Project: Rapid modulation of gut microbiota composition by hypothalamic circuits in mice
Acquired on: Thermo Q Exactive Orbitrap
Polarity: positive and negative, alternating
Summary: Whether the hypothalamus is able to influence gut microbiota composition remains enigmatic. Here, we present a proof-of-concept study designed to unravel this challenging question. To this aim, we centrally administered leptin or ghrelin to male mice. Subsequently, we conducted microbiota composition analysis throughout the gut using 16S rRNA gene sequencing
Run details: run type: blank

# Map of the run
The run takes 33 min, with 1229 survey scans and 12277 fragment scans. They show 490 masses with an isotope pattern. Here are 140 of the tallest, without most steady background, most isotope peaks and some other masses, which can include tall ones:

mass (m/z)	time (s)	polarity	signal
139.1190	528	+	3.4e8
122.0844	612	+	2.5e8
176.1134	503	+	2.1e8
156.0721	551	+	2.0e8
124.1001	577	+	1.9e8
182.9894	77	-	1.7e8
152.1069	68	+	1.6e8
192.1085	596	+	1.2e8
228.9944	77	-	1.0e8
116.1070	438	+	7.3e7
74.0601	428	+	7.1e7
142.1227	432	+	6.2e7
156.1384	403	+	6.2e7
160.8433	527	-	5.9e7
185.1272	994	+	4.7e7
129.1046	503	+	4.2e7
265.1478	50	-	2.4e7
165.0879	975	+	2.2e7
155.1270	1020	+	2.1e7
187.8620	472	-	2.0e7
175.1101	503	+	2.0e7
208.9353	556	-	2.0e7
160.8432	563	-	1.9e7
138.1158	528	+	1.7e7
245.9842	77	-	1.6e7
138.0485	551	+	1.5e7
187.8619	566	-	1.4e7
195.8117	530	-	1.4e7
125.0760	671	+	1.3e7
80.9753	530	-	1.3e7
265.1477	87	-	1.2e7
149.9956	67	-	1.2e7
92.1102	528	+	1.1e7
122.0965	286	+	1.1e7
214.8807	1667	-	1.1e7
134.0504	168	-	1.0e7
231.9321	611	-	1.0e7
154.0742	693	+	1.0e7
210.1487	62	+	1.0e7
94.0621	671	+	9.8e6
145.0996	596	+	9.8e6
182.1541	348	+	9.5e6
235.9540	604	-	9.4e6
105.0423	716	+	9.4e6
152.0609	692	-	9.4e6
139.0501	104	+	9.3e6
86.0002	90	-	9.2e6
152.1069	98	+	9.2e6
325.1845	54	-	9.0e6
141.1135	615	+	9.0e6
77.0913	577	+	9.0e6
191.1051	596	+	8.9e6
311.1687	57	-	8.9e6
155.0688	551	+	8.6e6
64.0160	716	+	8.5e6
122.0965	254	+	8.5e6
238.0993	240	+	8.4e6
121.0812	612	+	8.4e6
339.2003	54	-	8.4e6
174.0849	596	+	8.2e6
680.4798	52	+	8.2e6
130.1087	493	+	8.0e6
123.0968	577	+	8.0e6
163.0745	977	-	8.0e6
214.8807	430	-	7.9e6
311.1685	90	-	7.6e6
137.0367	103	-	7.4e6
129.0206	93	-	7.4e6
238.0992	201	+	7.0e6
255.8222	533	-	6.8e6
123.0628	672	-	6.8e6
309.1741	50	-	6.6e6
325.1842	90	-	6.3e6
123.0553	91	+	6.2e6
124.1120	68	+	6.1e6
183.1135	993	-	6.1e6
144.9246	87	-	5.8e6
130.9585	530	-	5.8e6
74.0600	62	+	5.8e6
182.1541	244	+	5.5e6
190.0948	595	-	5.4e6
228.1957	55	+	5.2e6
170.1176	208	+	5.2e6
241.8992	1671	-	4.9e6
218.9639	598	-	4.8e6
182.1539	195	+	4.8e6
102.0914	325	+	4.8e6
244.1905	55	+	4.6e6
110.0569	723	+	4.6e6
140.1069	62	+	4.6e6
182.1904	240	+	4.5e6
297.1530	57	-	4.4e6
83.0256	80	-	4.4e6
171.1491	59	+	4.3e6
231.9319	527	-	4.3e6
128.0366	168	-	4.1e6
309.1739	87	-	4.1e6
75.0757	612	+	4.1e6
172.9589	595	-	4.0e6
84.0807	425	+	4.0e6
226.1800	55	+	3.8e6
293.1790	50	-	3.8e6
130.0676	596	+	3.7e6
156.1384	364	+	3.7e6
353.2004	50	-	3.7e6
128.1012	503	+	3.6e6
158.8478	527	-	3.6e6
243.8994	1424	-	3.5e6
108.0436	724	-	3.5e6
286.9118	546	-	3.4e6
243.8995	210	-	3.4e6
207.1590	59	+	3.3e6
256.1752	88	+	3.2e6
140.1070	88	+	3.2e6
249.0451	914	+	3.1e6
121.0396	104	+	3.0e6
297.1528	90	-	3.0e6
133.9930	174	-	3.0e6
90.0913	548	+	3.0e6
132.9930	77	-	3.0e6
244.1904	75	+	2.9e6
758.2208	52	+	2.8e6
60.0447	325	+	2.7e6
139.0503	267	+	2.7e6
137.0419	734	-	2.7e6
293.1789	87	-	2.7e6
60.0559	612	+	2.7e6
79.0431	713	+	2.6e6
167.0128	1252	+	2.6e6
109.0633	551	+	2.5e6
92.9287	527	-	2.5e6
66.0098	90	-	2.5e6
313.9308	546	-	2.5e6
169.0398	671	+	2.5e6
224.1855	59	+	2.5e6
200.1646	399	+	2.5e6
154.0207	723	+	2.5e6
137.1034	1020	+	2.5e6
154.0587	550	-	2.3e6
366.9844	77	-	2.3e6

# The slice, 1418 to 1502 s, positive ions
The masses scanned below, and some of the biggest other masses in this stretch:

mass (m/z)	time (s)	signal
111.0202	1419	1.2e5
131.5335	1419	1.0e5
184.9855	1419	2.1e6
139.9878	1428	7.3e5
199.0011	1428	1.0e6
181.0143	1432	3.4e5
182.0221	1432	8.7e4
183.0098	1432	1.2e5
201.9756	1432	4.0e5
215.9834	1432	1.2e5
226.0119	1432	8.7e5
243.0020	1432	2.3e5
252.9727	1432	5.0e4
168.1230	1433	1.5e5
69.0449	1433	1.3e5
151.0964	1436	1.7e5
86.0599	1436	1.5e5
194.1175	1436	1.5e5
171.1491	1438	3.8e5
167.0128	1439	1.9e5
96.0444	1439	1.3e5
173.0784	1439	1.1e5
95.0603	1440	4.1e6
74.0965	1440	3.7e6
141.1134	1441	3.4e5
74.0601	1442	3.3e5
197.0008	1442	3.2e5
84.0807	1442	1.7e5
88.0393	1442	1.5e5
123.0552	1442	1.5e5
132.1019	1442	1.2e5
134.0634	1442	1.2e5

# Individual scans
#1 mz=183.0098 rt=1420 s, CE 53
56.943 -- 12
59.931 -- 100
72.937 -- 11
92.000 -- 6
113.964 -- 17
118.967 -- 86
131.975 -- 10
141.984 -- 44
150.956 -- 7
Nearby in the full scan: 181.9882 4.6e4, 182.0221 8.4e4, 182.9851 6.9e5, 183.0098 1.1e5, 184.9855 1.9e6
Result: Reads as inorganic or metal-containing ion. The spectrum may be mixed.

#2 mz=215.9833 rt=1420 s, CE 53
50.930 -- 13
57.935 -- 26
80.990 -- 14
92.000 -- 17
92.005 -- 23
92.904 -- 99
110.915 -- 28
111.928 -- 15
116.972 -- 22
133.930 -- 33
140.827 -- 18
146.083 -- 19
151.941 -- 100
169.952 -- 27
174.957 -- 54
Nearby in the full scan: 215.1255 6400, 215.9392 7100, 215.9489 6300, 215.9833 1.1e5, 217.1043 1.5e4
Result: Reads as inorganic or metal-containing ion.

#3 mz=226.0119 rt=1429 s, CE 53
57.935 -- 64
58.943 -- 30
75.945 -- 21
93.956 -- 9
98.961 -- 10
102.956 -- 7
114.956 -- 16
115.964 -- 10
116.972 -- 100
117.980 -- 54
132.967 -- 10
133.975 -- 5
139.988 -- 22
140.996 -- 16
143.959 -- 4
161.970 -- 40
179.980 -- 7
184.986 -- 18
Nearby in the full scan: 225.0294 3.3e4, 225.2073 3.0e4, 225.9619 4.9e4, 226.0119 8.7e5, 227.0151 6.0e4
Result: Reads as inorganic or metal-containing ion.

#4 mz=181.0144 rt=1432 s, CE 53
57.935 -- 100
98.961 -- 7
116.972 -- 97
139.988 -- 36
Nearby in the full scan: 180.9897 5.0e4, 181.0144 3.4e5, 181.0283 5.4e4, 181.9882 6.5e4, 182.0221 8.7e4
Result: Reads as inorganic or metal-containing ion.

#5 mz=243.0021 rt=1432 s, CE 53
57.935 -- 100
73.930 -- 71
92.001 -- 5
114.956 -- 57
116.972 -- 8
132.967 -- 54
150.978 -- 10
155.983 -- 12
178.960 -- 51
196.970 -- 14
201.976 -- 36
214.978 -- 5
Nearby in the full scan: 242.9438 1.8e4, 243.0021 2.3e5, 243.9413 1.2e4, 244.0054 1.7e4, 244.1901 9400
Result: Reads as inorganic or metal-containing ion.

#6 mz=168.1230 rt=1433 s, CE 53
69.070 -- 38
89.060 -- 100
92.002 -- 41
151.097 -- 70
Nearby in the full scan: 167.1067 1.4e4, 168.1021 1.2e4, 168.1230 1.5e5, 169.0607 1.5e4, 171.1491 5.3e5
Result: [M+NH4]+ of C6H14O4; a weak lead is Triethylene glycol, OCCOCCOCCO or something close to it. Class: Organooxygen compounds.
Ranked candidates for C6H14O4 [M+NH4]+:
- Triethylene glycol, OCCOCCOCCO (0.43)
- other (0.57)
Peaks:
- 151.097: C6H15O4+ loss of NH3
- 89.060: C4H9O2+
- 69.070: C5H9+

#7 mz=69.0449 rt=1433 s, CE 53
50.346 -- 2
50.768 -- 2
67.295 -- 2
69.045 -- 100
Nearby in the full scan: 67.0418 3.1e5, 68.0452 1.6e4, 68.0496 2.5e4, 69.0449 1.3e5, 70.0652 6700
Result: Ion formula C3H5N2+; adduct and structure open. May be an in-source fragment.

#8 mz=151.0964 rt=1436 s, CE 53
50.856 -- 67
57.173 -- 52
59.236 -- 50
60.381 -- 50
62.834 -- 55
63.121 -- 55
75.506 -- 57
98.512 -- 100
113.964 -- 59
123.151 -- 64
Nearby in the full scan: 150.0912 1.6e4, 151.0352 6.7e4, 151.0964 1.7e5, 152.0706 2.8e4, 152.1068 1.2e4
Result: Ion formula C6H15O4+; adduct and structure open. This scan alone may not settle the call. Much of the strong signal is not assigned to this ion.

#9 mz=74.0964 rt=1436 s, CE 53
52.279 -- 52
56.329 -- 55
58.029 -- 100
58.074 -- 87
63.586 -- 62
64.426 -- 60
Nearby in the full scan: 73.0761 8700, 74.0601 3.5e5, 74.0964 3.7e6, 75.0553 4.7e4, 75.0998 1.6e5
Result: Ion formula probably C4H12N+. Much of the strong signal is not assigned to this ion.

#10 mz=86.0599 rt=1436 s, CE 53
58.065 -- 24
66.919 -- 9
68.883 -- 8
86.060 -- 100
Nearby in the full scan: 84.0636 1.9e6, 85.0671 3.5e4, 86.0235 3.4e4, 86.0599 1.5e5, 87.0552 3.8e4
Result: Ion formula C4H8NO+; adduct and structure open.
Ranked candidates for C4H7NO [M+H]+:
- 1,3-dimethylaziridin-2-one, CC1C(=O)N1C (0.18)
- 3-ethylaziridin-2-one, CCC1NC1=O (0.05)
- other (0.77)
Peaks:
- 86.060: C4H8NO+ precursor
- 58.065: C3H8N+ loss of CO

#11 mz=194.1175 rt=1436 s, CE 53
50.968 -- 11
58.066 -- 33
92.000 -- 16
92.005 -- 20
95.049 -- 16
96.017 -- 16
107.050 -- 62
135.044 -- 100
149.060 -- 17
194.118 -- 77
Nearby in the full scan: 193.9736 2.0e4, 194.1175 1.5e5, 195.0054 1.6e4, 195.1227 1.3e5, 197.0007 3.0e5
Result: Neutral losses: C2H7N to 149.060, C3H9N to 135.044.

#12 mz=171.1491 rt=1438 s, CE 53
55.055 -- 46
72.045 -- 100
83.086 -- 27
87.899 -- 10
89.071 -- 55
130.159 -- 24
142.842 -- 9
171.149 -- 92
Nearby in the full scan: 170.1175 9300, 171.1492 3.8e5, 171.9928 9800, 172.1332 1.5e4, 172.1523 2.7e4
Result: Ion C9H19N2O+, likely [M+H]+ of C9H18N2O; structure open.
Ranked candidates for C9H18N2O [M+H]+:
- 3-Cyclohexyl-1,1-dimethylurea, CN(C)C(=O)NC1CCCCC1 (0.27)
- other (0.73)
Peaks:
- 171.149: C9H19N2O+ precursor
- 89.071: C3H9N2O+ loss of C6H10
- 83.086: C6H11+ loss of C3H8N2O
- 72.045: C3H6NO+ loss of C6H13N
- 55.055: C4H7+

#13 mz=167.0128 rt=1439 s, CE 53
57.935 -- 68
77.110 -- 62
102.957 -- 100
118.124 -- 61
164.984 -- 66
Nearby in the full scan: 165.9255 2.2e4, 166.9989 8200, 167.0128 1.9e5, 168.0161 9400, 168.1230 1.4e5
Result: Reads as inorganic or metal-containing ion.

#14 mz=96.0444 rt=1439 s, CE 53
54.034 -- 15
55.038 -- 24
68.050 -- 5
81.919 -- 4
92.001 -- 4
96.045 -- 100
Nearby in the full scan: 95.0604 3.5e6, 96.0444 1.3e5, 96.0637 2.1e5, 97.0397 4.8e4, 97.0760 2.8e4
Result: Ion formula C5H6NO+; adduct and structure open. The spectrum may be mixed.

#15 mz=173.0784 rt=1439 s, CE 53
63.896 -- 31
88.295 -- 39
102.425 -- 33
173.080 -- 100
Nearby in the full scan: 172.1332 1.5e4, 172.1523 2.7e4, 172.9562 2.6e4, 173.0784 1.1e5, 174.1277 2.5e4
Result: Ion formula probably C6H14NaO4+. Another ion of the same compound would help confirm this. Much of the strong signal is not assigned to this ion.

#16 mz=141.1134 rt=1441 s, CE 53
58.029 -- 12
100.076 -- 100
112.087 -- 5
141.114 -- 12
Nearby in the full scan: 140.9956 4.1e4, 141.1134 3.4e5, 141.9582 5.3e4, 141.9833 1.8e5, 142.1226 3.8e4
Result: Ion formula C6H13N4+; adduct and structure open.

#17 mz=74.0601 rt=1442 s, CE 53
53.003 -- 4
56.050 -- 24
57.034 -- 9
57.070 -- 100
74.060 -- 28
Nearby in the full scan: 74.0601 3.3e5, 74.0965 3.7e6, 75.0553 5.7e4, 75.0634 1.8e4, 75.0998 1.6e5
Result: Ion C3H8NO+, likely [M+H]+ of C3H7NO; structure open. The spectrum may be mixed.

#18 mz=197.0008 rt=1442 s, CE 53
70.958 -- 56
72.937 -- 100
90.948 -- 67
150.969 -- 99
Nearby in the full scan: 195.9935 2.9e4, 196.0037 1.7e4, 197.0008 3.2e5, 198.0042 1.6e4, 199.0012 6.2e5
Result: Reads as inorganic or metal-containing ion.

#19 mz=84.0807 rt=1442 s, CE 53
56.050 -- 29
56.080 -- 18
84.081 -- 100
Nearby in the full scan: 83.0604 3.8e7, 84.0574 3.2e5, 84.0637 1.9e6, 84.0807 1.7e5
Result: Ion C5H10N+, likely [M+H]+ of C5H9N; structure open. This scan alone may not settle the call. The spectrum may be mixed.
Peaks:
- 84.081: C5H10N+ precursor
- 56.050: C3H6N+ loss of C2H4

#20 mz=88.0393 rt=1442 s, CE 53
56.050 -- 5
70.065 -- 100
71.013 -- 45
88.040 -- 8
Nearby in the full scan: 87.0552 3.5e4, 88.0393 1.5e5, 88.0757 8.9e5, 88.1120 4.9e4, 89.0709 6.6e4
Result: Ion formula C3H6NO2+; adduct and structure open. The spectrum may be mixed.

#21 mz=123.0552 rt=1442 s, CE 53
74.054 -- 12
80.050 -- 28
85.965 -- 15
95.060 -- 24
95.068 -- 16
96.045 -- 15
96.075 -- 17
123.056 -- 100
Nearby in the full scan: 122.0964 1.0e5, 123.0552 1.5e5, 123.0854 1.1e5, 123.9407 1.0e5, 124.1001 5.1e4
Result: Ion C6H7N2O+, likely [M+H]+ of C6H6N2O; structure open.
Ranked candidates for C6H6N2O [M+H]+:
- Isonicotinamide, NC(=O)c1ccncc1 (0.37)
- Nicotinamide, NC(=O)c1cccnc1 (0.23)
- 2H-pyrrolo[1,2-e][1,2,5]oxadiazine, C1=Cn2cccc2ON1 (0.05)
- 5-methyl-1,3-diazacyclohepta-4,6,7-trien-2-one, CC1=CNC(=O)N=C=C1 (0.04)
- 4,5-dihydro-1H-pyrrolo[3,4-b]pyrrol-6-one, O=C1NCc2cc[nH]c21 (0.04)
- other (0.27)
Peaks:
- 123.056: C6H7N2O+ precursor
- 96.045: C5H6NO+ loss of HCN
- 95.060: C5H7N2+ loss of CO
- 80.050: C5H6N+ loss of HNCO

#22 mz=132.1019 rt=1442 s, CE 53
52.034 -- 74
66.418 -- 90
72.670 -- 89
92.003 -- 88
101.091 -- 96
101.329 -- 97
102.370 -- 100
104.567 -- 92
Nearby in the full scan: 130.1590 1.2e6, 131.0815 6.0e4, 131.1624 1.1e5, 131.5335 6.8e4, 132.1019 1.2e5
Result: Ion formula probably C6H14NO2+. Much of the strong signal is not assigned to this ion.

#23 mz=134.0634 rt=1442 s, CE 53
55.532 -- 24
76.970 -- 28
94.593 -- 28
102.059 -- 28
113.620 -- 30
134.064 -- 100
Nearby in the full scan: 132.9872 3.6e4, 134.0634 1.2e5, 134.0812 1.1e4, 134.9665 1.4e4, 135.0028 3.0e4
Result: Ion formula C5H12NOS+; adduct and structure open. This scan alone may not settle the call. Much of the strong signal is not assigned to this ion.

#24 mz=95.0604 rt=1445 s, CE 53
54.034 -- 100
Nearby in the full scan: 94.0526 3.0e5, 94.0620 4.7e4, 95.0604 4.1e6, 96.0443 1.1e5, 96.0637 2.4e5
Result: Ion formula C5H7N2+; adduct and structure open.
Peaks:
- 54.034: C3H4N+ loss of C2H3N

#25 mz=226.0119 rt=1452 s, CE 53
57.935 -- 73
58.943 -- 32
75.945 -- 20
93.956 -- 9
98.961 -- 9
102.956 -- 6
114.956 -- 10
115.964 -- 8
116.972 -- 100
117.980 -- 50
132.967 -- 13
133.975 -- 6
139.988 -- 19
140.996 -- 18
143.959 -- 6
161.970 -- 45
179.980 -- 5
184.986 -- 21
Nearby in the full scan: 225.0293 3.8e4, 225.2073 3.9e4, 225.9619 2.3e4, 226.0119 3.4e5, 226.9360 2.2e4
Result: Reads as inorganic or metal-containing ion.

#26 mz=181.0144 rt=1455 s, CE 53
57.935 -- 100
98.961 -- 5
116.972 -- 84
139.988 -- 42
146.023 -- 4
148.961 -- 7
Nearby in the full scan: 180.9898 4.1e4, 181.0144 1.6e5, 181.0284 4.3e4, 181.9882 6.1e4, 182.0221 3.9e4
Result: Reads as inorganic or metal-containing ion.

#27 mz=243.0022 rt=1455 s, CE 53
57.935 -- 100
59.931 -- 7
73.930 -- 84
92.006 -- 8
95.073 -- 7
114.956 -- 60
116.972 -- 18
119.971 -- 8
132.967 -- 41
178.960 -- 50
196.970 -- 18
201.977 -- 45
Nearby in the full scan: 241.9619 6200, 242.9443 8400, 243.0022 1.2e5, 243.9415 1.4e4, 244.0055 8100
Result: Reads as inorganic or metal-containing ion.

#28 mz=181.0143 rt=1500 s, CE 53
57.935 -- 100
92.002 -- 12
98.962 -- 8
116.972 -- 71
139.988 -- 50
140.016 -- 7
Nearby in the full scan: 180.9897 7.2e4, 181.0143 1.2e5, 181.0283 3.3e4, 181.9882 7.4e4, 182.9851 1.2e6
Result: Reads as inorganic or metal-containing ion.

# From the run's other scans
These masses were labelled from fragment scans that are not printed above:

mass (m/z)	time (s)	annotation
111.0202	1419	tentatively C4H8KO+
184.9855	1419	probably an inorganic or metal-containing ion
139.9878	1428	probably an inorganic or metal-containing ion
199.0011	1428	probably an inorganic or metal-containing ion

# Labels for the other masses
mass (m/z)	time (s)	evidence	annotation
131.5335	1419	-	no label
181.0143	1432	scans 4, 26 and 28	probably an inorganic or metal-containing ion
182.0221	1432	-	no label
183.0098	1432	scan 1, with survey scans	probably an isotope peak of 181.0143
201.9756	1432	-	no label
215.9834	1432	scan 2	probably an inorganic or metal-containing ion
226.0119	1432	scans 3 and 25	probably an inorganic or metal-containing ion
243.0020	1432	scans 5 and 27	probably an inorganic or metal-containing ion
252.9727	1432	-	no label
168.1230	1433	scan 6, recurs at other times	tentatively Triethylene glycol or an isomer, C6H14O4 [M+NH4]+, usually a lab contaminant (perhaps background, or a peak's tail)
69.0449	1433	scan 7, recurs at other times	probably C3H5N2+ (perhaps background, or a peak's tail)
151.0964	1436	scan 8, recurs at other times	probably C6H15O4+ (the spectrum may be mixed) (perhaps background, or a peak's tail)
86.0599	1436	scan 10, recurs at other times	C4H8NO+ (perhaps background, or a peak's tail)
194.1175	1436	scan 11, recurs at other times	no label (perhaps background, or a peak's tail)
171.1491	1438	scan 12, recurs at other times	probably C9H18N2O [M+H]+ (perhaps background, or a peak's tail)
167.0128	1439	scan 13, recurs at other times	probably an inorganic or metal-containing ion (perhaps background, or a peak's tail)
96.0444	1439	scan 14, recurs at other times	probably C5H6NO+ (the spectrum may be mixed) (perhaps background, or a peak's tail)
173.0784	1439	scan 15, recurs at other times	tentatively C6H14NaO4+ (the spectrum may be mixed) (perhaps background, or a peak's tail)
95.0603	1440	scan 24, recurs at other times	C5H7N2+ (perhaps background, or a peak's tail)
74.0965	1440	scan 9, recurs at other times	tentatively C4H12N+ (the spectrum may be mixed) (perhaps background, or a peak's tail)
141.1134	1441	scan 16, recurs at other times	probably C6H13N4+ (perhaps background, or a peak's tail)
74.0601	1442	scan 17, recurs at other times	probably C3H7NO [M+H]+ (the spectrum may be mixed) (perhaps background, or a peak's tail)
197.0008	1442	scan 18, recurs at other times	probably an inorganic or metal-containing ion (perhaps background, or a peak's tail)
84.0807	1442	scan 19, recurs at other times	probably C5H9N [M+H]+ (the spectrum may be mixed) (perhaps background, or a peak's tail)
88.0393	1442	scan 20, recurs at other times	probably C3H6NO2+ (the spectrum may be mixed) (perhaps background, or a peak's tail)
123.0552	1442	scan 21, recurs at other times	probably C6H6N2O [M+H]+ (perhaps background, or a peak's tail)
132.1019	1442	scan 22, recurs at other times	tentatively C6H14NO2+ (the spectrum may be mixed) (perhaps background, or a peak's tail)
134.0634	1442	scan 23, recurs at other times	probably C5H12NOS+ (the spectrum may be mixed) (perhaps background, or a peak's tail)